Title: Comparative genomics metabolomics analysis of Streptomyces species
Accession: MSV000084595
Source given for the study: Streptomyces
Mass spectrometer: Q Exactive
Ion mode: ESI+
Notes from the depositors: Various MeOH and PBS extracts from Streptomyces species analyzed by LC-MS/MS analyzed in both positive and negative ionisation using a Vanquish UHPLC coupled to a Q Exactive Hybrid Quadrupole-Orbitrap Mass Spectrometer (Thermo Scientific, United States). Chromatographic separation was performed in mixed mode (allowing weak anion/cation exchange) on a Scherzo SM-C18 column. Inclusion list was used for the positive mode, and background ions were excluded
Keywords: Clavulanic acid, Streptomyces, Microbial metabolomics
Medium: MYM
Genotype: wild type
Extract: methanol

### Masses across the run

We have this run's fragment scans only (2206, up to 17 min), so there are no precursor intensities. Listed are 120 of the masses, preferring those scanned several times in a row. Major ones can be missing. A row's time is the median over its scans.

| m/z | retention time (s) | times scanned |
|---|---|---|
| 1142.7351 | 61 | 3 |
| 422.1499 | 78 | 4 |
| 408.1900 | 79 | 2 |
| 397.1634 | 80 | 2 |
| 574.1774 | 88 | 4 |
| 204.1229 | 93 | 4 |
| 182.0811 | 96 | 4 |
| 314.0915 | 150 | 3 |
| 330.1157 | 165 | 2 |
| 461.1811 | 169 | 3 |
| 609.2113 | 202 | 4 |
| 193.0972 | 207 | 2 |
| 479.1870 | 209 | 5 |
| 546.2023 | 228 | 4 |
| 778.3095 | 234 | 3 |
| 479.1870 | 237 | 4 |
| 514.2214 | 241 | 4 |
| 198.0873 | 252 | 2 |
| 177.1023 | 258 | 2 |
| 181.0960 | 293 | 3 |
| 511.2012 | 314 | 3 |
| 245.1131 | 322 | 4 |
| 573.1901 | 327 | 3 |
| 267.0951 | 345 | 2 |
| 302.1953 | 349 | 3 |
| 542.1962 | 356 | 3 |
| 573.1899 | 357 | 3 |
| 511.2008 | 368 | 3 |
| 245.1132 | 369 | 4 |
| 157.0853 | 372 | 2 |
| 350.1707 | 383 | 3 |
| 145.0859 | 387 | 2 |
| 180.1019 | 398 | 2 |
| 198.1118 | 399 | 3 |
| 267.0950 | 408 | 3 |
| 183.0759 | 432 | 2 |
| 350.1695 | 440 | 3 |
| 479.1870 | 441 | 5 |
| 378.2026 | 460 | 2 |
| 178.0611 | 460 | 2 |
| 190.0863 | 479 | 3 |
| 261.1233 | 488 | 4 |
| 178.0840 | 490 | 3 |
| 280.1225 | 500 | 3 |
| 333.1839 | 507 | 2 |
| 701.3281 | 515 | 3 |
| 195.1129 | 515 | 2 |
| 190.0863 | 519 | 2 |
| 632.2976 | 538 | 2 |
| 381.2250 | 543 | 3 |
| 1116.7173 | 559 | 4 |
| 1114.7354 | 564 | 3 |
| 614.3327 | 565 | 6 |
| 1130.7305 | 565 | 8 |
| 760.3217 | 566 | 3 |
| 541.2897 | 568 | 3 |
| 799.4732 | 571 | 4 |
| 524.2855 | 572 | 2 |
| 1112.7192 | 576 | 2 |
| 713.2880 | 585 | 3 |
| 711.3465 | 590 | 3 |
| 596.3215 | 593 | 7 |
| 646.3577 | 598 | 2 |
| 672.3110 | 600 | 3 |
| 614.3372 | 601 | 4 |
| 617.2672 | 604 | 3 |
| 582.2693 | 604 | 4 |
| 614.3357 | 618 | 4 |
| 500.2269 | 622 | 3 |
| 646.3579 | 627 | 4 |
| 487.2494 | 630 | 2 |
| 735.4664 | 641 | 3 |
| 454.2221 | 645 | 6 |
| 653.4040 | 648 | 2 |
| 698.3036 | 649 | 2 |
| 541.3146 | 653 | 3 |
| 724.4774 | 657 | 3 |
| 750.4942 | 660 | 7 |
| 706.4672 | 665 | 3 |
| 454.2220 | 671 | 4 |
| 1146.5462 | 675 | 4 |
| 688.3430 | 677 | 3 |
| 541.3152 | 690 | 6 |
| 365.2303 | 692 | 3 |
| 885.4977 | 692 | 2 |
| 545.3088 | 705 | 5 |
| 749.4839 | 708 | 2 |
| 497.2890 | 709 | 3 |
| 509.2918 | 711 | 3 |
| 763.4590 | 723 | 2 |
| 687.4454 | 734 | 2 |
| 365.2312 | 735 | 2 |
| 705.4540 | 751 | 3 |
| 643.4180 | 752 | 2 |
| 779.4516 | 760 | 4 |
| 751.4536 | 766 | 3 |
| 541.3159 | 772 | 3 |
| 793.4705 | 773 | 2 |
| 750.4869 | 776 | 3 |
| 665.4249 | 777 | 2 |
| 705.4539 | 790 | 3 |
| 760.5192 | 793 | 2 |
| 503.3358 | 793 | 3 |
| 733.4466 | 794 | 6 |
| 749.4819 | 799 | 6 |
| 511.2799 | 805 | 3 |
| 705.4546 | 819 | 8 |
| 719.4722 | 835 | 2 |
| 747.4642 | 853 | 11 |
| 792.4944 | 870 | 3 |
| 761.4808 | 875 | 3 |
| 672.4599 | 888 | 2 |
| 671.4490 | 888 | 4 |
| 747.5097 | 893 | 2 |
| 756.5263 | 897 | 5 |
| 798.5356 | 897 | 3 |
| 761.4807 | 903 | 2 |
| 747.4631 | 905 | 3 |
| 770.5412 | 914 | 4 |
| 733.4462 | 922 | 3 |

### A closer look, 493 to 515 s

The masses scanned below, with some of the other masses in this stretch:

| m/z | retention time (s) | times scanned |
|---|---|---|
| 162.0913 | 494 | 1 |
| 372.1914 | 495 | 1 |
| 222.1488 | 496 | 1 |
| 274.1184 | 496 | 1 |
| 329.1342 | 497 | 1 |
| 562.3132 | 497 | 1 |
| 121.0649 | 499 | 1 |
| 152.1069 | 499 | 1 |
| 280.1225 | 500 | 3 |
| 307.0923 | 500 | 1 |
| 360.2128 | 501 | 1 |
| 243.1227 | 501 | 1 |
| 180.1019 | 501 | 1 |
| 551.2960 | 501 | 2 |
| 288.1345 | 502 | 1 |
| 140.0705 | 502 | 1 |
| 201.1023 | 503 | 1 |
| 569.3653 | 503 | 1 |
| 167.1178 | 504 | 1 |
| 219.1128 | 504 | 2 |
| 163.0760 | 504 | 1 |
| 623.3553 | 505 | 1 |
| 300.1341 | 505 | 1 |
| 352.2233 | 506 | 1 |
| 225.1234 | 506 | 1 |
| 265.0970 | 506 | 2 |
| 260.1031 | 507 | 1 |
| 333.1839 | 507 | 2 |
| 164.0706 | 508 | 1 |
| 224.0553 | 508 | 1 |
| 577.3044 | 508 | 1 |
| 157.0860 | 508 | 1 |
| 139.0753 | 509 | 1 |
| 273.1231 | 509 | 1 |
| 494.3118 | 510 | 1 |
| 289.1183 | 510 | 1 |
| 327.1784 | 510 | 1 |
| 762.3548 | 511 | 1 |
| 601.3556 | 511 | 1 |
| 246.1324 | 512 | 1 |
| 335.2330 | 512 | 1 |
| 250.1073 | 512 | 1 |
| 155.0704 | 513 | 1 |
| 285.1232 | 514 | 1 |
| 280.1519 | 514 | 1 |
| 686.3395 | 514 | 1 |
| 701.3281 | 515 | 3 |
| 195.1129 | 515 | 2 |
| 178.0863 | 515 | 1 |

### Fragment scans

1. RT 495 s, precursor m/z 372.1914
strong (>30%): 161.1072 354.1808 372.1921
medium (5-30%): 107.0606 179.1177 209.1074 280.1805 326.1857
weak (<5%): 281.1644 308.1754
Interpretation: Ion C20H26N3O4+, likely [M+H]+ of C20H25N3O4; structure open. Likely class: Carboxylic acids and derivatives.
Peak formulas, by exact mass: 372.1921: C20H26N3O4+ precursor; 354.1808: C20H24N3O3+ (loss of H2O); 326.1857: C19H24N3O2+ (loss of CH2O2); 308.1754: C19H22N3O+ (loss of CH2O2 + H2O); 281.1644: C18H21N2O+ (loss of C2H5NO3); 280.1805: C18H22N3+ (loss of C2H4O4); 209.1074: C14H13N2+; 179.1177: C10H15N2O+; 161.1072: C10H13N2+; 107.0606: C6H7N2+

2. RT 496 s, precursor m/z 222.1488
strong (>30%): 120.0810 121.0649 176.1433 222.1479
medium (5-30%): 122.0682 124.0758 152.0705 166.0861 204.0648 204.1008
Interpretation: Ion formula C13H20NO2+; adduct and structure open.
Peak formulas, by exact mass: 222.1479: C13H20NO2+ precursor; 176.1433: C12H18N+ (loss of CH2O2); 166.0861: C9H12NO2+ (loss of C4H8); 152.0705: C8H10NO2+ (loss of C5H10); 124.0758: C7H10NO+ (loss of C6H10O); 121.0649: C8H9O+; 120.0810: C8H10N+

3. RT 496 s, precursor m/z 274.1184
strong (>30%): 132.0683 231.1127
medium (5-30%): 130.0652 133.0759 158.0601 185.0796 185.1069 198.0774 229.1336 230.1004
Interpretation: Ion C14H16N3O3+, likely [M+H]+ of C14H15N3O3; structure open.
Peak formulas, by exact mass: 231.1127: C13H15N2O2+ (loss of HNCO); 185.1069: C12H13N2+ (loss of C2H3NO3); 158.0601: C10H8NO+; 133.0759: C8H9N2+; 132.0683: C8H8N2+•; 130.0652: C9H8N+

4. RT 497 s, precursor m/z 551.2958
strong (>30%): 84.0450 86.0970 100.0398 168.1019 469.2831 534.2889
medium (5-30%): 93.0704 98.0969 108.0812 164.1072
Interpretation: Low-mass fragments fit 164.1072 C10H14NO+, 108.0812 C7H10N+, 100.0398 C4H6NO2+, 98.0969 C6H12N+, 93.0704 C7H9+, 86.0970 C5H12N+, 84.0450 C4H6NO+. Often a marker: 86.0970 (leucine or isoleucine immonium), 84.0450 (glutamate or glutamine fragment); isomers are possible.

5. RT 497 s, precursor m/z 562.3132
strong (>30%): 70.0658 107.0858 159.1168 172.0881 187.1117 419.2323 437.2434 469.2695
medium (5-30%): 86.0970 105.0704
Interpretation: Ion C29H44N3O8+, likely [M+H]+ of C29H43N3O8; structure open.
Peak formulas, by exact mass: 469.2695: C27H37N2O5+ (loss of C2H7NO3); 437.2434: C26H33N2O4+; 419.2323: C26H31N2O3+; 187.1117: C13H15O+; 172.0881: C12H12O+•; 159.1168: C12H15+; 107.0858: C8H11+; 105.0704: C8H9+; 86.0970: C5H12N+; 70.0658: C4H8N+

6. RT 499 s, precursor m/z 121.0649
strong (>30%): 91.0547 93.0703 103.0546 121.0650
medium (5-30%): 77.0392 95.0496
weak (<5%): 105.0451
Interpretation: Ion formula C8H9O+; adduct and structure open.
Peak formulas, by exact mass: 121.0650: C8H9O+ precursor; 103.0546: C8H7+ (loss of H2O); 95.0496: C6H7O+ (loss of C2H2); 93.0703: C7H9+ (loss of CO); 91.0547: C7H7+ (loss of CH2O); 77.0392: C6H5+ (loss of C2H4O)

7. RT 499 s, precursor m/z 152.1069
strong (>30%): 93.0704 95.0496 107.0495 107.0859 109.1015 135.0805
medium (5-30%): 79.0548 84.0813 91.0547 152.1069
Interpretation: Ion formula C9H14NO+; adduct and structure open.
Peak formulas, by exact mass: 152.1069: C9H14NO+ precursor; 135.0805: C9H11O+ (loss of NH3); 109.1015: C8H13+ (loss of HNCO); 107.0859: C8H11+ (loss of CH3NO); 107.0495: C7H7O+ (loss of C2H7N); 95.0496: C6H7O+ (loss of C3H7N); 93.0704: C7H9+ (loss of C2H5NO); 91.0547: C7H7+ (loss of C2H7NO); 84.0813: C5H10N+ (loss of C4H4O); 79.0548: C6H7+ (loss of C3H7NO)

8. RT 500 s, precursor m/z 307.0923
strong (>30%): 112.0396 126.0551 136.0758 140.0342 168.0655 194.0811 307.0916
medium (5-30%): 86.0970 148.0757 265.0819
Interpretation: Ion C14H15N2O6+, likely [M+H]+ of C14H14N2O6; structure open.
Peak formulas, by exact mass: 307.0916: C14H15N2O6+ precursor; 265.0819: C12H13N2O5+ (loss of C2H2O); 194.0811: C10H12NO3+; 168.0655: C8H10NO3+; 148.0757: C9H10NO+; 140.0342: C6H6NO3+; 136.0758: C8H10NO+; 126.0551: C6H8NO2+; 112.0396: C5H6NO2+

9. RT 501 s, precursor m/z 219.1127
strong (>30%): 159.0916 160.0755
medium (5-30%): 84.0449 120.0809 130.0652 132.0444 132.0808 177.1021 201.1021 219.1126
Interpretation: Ion C12H15N2O2+, likely [M+H]+ of C12H14N2O2; structure open. Likely class: Indoles and derivatives.
Chance of each structure for C12H14N2O2 [M+H]+: N-Acetylserotonin, CC(=O)NCCc1c[nH]c2ccc(O)cc12: 0.11; 3a-acetoxyl-1,2,3,3a,8,8a-hexahydropyrrolo-[2,3-b]indol, CC(=O)OC12CCNC1Nc1ccccc12: 0.03; not listed: 0.86
Peak formulas, by exact mass: 219.1126: C12H15N2O2+ precursor; 201.1021: C12H13N2O+ (loss of H2O); 177.1021: C10H13N2O+ (loss of C2H2O); 160.0755: C10H10NO+ (loss of C2H5NO); 159.0916: C10H11N2+ (loss of C2H4O2); 132.0808: C9H10N+ (loss of C3H5NO2); 132.0444: C8H6NO+ (loss of C4H9NO); 130.0652: C9H8N+ (loss of C3H7NO2); 120.0809: C8H10N+ (loss of C4H5NO2); 84.0449: C4H6NO+

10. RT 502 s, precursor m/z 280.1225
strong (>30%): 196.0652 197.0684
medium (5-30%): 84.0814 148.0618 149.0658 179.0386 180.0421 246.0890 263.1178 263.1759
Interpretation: Low-mass fragments fit 148.0618 C6H6N5+, 84.0814 C5H10N+.

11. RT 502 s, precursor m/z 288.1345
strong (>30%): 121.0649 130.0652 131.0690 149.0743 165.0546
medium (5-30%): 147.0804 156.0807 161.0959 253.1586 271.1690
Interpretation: Ion formula probably C15H18N3O3+.
Peak formulas, by exact mass: 165.0546: C9H9O3+; 161.0959: C11H13O+; 156.0807: C11H10N+; 147.0804: C10H11O+; 130.0652: C9H8N+; 121.0649: C8H9O+

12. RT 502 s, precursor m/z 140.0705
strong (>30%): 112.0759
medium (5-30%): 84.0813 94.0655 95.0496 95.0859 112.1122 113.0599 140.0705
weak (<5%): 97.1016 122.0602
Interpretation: Ion formula C7H10NO2+; adduct and structure open.
Peak formulas, by exact mass: 140.0705: C7H10NO2+ precursor; 122.0602: C7H8NO+ (loss of H2O); 113.0599: C6H9O2+ (loss of HCN); 112.0759: C6H10NO+ (loss of CO); 95.0496: C6H7O+ (loss of CH3NO); 94.0655: C6H8N+ (loss of CH2O2); 84.0813: C5H10N+ (loss of C2O2)

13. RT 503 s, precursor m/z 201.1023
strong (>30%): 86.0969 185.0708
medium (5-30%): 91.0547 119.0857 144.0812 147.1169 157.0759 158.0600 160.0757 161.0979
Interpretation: Ion C12H13N2O+, likely [M+H]+ of C12H12N2O; structure open.
Chance of each structure for C12H12N2O [M+H]+: Harmalol, CC1=NCCc2c1[nH]c1cc(O)ccc21: 0.26; 2-methyl-4,5-dihydrobenzo[e][1,3]benzoxazol-7-amine, Cc1nc2c(o1)CCc1cc(N)ccc1-2: 0.03; not listed: 0.71
Peak formulas, by exact mass: 185.0708: C11H9N2O+ (loss of CH4); 160.0757: C10H10NO+ (loss of C2H3N); 158.0600: C10H8NO+ (loss of C2H5N); 157.0759: C10H9N2+ (loss of C2H4O); 144.0812: C10H10N+ (loss of C2H3NO); 119.0857: C9H11+ (loss of C3H2N2O); 91.0547: C7H7+

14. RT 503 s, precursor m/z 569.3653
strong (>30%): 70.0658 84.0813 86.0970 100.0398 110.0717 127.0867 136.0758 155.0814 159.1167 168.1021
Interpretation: Ion formula probably C27H49N6O7+.
Peak formulas, by exact mass: 168.1021: C9H14NO2+; 159.1167: C12H15+; 155.0814: C7H11N2O2+; 136.0758: C8H10NO+; 127.0867: C6H11N2O+; 110.0717: C5H8N3+; 100.0398: C4H6NO2+; 86.0970: C5H12N+; 84.0813: C5H10N+; 70.0658: C4H8N+

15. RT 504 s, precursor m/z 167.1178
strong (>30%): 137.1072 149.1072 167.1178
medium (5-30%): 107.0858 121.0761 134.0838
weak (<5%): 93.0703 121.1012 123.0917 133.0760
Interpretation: Ion formula C9H15N2O+; adduct and structure open.
Peak formulas, by exact mass: 167.1178: C9H15N2O+ precursor; 149.1072: C9H13N2+ (loss of H2O); 137.1072: C8H13N2+ (loss of CH2O); 133.0760: C8H9N2+; 123.0917: C7H11N2+ (loss of C2H4O); 121.0761: C7H9N2+ (loss of C2H6O); 107.0858: C8H11+ (loss of CH4N2O); 93.0703: C7H9+ (loss of C2H6N2O)

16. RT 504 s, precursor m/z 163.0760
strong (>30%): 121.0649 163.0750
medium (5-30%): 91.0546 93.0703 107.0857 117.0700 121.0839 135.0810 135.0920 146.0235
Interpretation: Ion formula C10H11O2+; adduct and structure open.
Peak formulas, by exact mass: 163.0750: C10H11O2+ precursor; 135.0810: C9H11O+ (loss of CO); 121.0649: C8H9O+ (loss of C2H2O); 117.0700: C9H9+ (loss of CH2O2); 107.0857: C8H11+ (loss of C2O2); 93.0703: C7H9+ (loss of C3H2O2); 91.0546: C7H7+ (loss of C3H4O2)

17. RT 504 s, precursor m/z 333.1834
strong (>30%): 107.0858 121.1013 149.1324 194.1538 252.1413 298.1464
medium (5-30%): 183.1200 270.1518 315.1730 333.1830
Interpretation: Ion C15H29N2O4S+, likely [M+H]+ of C15H28N2O4S; structure open. Likely class: Carboxylic acids and derivatives.
Peak formulas, by exact mass: 333.1830: C15H29N2O4S+ precursor; 315.1730: C15H27N2O3S+ (loss of H2O); 298.1464: C15H24NO3S+ (loss of H2O + NH3); 270.1518: C14H24NO2S+ (loss of CH5NO2); 252.1413: C14H22NOS+; 194.1538: C12H20NO+; 183.1200: C11H19S+; 149.1324: C11H17+; 121.1013: C9H13+; 107.0858: C8H11+

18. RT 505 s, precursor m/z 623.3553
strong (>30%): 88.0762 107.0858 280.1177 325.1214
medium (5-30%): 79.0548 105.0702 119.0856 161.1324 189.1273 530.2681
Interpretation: Low-mass fragments fit 161.1324 C12H17+, 119.0856 C9H11+, 107.0858 C8H11+, 105.0702 C8H9+, 88.0762 C4H10NO+, 79.0548 C6H7+.

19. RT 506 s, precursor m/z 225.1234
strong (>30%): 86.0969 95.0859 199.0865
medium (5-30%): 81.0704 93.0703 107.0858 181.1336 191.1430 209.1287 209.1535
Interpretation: Ion formula probably C11H17N2O3+. This ion alone may not settle the call.
Peak formulas, by exact mass: 181.1336: C10H17N2O+ (loss of CO2); 107.0858: C8H11+; 95.0859: C7H11+; 93.0703: C7H9+; 86.0969: C5H12N+; 81.0704: C6H9+

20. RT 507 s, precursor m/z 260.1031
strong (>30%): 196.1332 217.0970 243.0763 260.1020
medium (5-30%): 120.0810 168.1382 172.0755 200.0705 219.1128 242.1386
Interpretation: Ion formula probably C13H14N3O3+.
Chance of each structure for C13H13N3O3 [M+H]+: CN(C)c1ccc(C=C2C(=O)NC(=O)N=C2O)cc1: 0.38; not listed: 0.62
Peak formulas, by exact mass: 260.1020: C13H14N3O3+ precursor; 243.0763: C13H11N2O3+ (loss of NH3); 217.0970: C12H13N2O2+ (loss of HNCO); 200.0705: C12H10NO2+ (loss of CH4N2O); 172.0755: C11H10NO+ (loss of C2H4N2O2); 120.0810: C8H10N+

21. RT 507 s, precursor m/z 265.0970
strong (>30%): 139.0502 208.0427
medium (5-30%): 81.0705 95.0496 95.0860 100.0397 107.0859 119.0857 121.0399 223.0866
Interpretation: Ion formula C16H13N2O2+; adduct and structure open. A better scan would help confirm this.

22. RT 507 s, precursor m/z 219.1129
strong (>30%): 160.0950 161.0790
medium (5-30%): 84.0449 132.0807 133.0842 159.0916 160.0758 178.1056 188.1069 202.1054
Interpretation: Ion C12H15N2O2+, likely [M+H]+ of C12H14N2O2; structure open. Much of the strong signal is not assigned to this ion.

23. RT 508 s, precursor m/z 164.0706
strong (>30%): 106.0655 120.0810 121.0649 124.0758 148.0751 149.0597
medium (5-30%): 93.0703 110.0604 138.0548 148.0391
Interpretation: Ion formula probably C9H10NO2+.
Peak formulas, by exact mass: 148.0391: C8H6NO2+ (loss of CH4); 138.0548: C7H8NO2+ (loss of C2H2); 121.0649: C8H9O+ (loss of HNCO); 120.0810: C8H10N+ (loss of CO2); 110.0604: C6H8NO+ (loss of C3H2O); 106.0655: C7H8N+ (loss of C2H2O2); 93.0703: C7H9+ (loss of C2HNO2)

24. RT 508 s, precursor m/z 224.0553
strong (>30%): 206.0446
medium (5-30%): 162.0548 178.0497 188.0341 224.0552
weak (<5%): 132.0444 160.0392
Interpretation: Ion C10H10NO5+, likely [M+H]+ of C10H9NO5; structure open.
Peak formulas, by exact mass: 224.0552: C10H10NO5+ precursor; 206.0446: C10H8NO4+ (loss of H2O); 188.0341: C10H6NO3+ (loss of 2 H2O); 178.0497: C9H8NO3+ (loss of CH2O2); 162.0548: C9H8NO2+ (loss of CH2O3)

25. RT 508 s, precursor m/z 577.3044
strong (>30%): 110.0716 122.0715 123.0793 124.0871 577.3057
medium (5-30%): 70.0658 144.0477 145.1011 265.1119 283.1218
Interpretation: Low-mass fragments fit 145.1011 C11H13+, 124.0871 C6H10N3+, 122.0715 C6H8N3+, 110.0716 C5H8N3+. Often a marker: 110.0716 (histidine immonium); isomers are possible.

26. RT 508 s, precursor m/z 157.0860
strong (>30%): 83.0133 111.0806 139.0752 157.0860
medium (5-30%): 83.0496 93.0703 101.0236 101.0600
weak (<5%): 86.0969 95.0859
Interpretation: Ion formula C8H13O3+; adduct and structure open.
Peak formulas, by exact mass: 157.0860: C8H13O3+ precursor; 139.0752: C8H11O2+ (loss of H2O); 111.0806: C7H11O+ (loss of CH2O2); 101.0600: C5H9O2+ (loss of C3H4O); 101.0236: C4H5O3+ (loss of C4H8); 95.0859: C7H11+ (loss of CH2O3); 93.0703: C7H9+ (loss of CH2O2 + H2O); 83.0496: C5H7O+ (loss of C3H6O2); 83.0133: C4H3O2+ (loss of C4H10O)

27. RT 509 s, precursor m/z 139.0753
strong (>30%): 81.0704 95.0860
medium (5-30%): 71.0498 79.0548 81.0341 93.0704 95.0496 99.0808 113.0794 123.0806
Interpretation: Ion formula C8H11O2+; adduct and structure open.
Peak formulas, by exact mass: 95.0860: C7H11+ (loss of CO2); 95.0496: C6H7O+ (loss of C2H4O); 93.0704: C7H9+ (loss of CH2O2); 81.0704: C6H9+ (loss of C2H2O2); 81.0341: C5H5O+ (loss of C3H6O); 79.0548: C6H7+ (loss of C2H4O2); 71.0498: C4H7O+ (loss of C4H4O)

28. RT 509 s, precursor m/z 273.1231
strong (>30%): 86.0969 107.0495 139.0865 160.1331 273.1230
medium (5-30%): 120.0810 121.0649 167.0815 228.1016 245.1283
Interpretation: Ion C15H17N2O3+, likely [M+H]+ of C15H16N2O3; structure open. A better scan would help confirm this.
Peak formulas, by exact mass: 273.1230: C15H17N2O3+ precursor; 245.1283: C14H17N2O2+ (loss of CO); 228.1016: C14H14NO2+ (loss of CH3NO); 167.0815: C8H11N2O2+; 139.0865: C7H11N2O+; 121.0649: C8H9O+; 120.0810: C8H10N+; 107.0495: C7H7O+; 86.0969: C5H12N+

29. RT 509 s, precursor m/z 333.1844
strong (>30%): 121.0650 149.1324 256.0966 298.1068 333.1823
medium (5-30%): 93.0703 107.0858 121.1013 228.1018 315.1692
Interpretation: Ion C15H29N2O4S+, likely [M+H]+ of C15H28N2O4S; structure open. A better scan would help confirm this.
Peak formulas, by exact mass: 333.1823: C15H29N2O4S+ precursor; 149.1324: C11H17+; 121.1013: C9H13+; 121.0650: C8H9O+; 107.0858: C8H11+; 93.0703: C7H9+

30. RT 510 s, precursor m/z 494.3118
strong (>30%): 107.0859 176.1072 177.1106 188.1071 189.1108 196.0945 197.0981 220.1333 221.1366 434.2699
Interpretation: Ion C27H44NO7+, likely [M+H]+ of C27H43NO7; structure open. A better scan would help confirm this.
Peak formulas, by exact mass: 220.1333: C13H18NO2+; 188.1071: C12H14NO+; 176.1072: C11H14NO+; 107.0859: C8H11+

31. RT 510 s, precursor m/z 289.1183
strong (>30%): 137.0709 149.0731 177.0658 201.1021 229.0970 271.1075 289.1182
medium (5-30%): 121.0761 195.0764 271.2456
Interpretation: Ion C15H17N2O4+, likely [M+H]+ of C15H16N2O4; structure open.
Peak formulas, by exact mass: 289.1182: C15H17N2O4+ precursor; 271.1075: C15H15N2O3+ (loss of H2O); 229.0970: C13H13N2O2+ (loss of C2H4O2); 201.1021: C12H13N2O+ (loss of C3H4O3); 195.0764: C9H11N2O3+ (loss of C6H6O); 177.0658: C9H9N2O2+; 137.0709: C7H9N2O+; 121.0761: C7H9N2+

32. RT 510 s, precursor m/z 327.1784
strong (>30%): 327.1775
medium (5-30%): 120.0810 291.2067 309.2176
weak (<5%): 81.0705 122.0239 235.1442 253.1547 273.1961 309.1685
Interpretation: Mass differences fit H2O to 309.1685. Low-mass fragments fit 120.0810 C8H10N+, 81.0705 C6H9+. Often a marker: 120.0810 (phenylalanine immonium); isomers are possible.

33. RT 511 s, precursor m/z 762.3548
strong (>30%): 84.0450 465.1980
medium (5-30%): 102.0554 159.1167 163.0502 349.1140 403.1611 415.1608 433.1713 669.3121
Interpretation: Low-mass fragments fit 159.1167 C12H15+, 102.0554 C4H8NO2+, 84.0450 C4H6NO+. Often a marker: 84.0450 (glutamate or glutamine fragment); isomers are possible.

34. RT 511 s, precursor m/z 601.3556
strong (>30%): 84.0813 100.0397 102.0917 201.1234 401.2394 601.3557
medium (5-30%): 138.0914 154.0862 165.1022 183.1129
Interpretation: Putatively deferrioxamine E (C27H48N6O9, [M+H]+): O=C1CCC(=O)N(O)CCCCCNC(=O)CCC(=O)N(O)CCCCCNC(=O)CCC(=O)N(O)CCCCCN1. (Phenylpropanoids and polyketides > Macrolactams).
Peak formulas, by exact mass: 601.3557: C27H49N6O9+ precursor; 401.2394: C18H33N4O6+; 201.1234: C9H17N2O3+; 183.1129: C9H15N2O2+; 165.1022: C9H13N2O+; 154.0862: C8H12NO2+; 138.0914: C8H12NO+; 102.0917: C5H12NO+; 100.0397: C4H6NO2+; 84.0813: C5H10N+

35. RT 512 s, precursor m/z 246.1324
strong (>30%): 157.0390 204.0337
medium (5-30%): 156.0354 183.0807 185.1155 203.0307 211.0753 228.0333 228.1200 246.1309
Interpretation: No confident match or formula.

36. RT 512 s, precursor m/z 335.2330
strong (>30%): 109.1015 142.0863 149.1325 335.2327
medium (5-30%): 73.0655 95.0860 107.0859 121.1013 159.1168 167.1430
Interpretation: Ion C19H31N2O3+, likely [M+H]+ of C19H30N2O3; structure open.
Peak formulas, by exact mass: 335.2327: C19H31N2O3+ precursor; 167.1430: C11H19O+; 159.1168: C12H15+; 149.1325: C11H17+; 142.0863: C7H12NO2+; 121.1013: C9H13+; 109.1015: C8H13+; 107.0859: C8H11+; 95.0860: C7H11+; 73.0655: C4H9O+

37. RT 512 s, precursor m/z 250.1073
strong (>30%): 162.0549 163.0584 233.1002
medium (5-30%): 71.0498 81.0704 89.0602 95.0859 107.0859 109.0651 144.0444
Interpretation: Ion formula probably C13H16NO4+. The call may need more than this one scan. Much of the strong signal is not assigned to this ion.

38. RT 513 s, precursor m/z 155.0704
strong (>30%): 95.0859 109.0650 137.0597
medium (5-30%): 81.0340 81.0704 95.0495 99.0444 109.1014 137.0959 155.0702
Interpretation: Ion formula C8H11O3+; adduct and structure open.
Peak formulas, by exact mass: 155.0702: C8H11O3+ precursor; 137.0597: C8H9O2+ (loss of H2O); 109.0650: C7H9O+ (loss of CH2O2); 99.0444: C5H7O2+ (loss of C3H4O); 95.0495: C6H7O+ (loss of C2H4O2); 81.0704: C6H9+ (loss of C2H2O3); 81.0340: C5H5O+ (loss of C3H6O2)

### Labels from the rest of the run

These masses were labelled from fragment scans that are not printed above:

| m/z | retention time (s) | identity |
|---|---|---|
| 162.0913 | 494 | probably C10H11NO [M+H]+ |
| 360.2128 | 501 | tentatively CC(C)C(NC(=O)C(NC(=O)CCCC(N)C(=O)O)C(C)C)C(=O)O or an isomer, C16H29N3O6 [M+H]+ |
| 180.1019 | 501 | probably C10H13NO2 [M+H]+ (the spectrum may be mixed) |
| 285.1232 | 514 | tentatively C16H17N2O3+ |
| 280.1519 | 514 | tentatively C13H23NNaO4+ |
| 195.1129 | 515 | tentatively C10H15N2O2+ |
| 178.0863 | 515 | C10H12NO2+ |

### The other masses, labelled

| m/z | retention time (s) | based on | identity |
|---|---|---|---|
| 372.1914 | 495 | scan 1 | probably C20H25N3O4 [M+H]+ |
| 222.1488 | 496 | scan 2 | C13H20NO2+ |
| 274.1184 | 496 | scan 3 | probably C14H15N3O3 [M+H]+ |
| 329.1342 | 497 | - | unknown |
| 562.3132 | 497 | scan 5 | probably C29H43N3O8 [M+H]+ |
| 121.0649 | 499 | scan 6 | C8H9O+ |
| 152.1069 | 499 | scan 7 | C9H14NO+ |
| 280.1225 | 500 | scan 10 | unknown |
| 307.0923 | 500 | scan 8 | probably C14H14N2O6 [M+H]+ |
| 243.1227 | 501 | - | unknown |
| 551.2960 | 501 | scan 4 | unknown |
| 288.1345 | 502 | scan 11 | tentatively C15H18N3O3+ |
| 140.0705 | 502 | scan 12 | C7H10NO2+ |
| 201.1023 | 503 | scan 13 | probably C12H12N2O [M+H]+ |
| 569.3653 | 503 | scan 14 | tentatively C27H49N6O7+ |
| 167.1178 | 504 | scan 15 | C9H15N2O+ |
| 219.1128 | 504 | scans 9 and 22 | probably C12H14N2O2 [M+H]+ |
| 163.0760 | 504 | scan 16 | C10H11O2+ |
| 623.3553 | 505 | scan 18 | unknown |
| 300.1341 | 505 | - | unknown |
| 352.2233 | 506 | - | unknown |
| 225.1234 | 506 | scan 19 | tentatively C11H17N2O3+ |
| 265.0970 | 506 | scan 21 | probably C16H13N2O2+ |
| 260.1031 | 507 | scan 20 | tentatively C13H14N3O3+ |
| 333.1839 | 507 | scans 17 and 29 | probably C15H28N2O4S [M+H]+ |
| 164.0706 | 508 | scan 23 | tentatively C9H10NO2+ |
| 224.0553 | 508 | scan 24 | probably C10H9NO5 [M+H]+ |
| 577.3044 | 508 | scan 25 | unknown |
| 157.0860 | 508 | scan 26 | C8H13O3+ |
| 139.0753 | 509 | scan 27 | C8H11O2+ |
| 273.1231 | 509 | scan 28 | probably C15H16N2O3 [M+H]+ |
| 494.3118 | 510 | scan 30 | probably C27H43NO7 [M+H]+ |
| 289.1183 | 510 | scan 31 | probably C15H16N2O4 [M+H]+ |
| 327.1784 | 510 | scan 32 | unknown |
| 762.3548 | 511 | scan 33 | unknown |
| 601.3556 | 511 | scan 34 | putatively deferrioxamine E, C27H48N6O9 [M+H]+ |
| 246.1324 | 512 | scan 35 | unknown |
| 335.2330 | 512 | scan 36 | probably C19H30N2O3 [M+H]+ |
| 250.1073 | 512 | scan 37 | tentatively C13H16NO4+ (the spectrum may be mixed) |
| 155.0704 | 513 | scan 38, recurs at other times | C8H11O3+ (perhaps background, or a peak's tail) |
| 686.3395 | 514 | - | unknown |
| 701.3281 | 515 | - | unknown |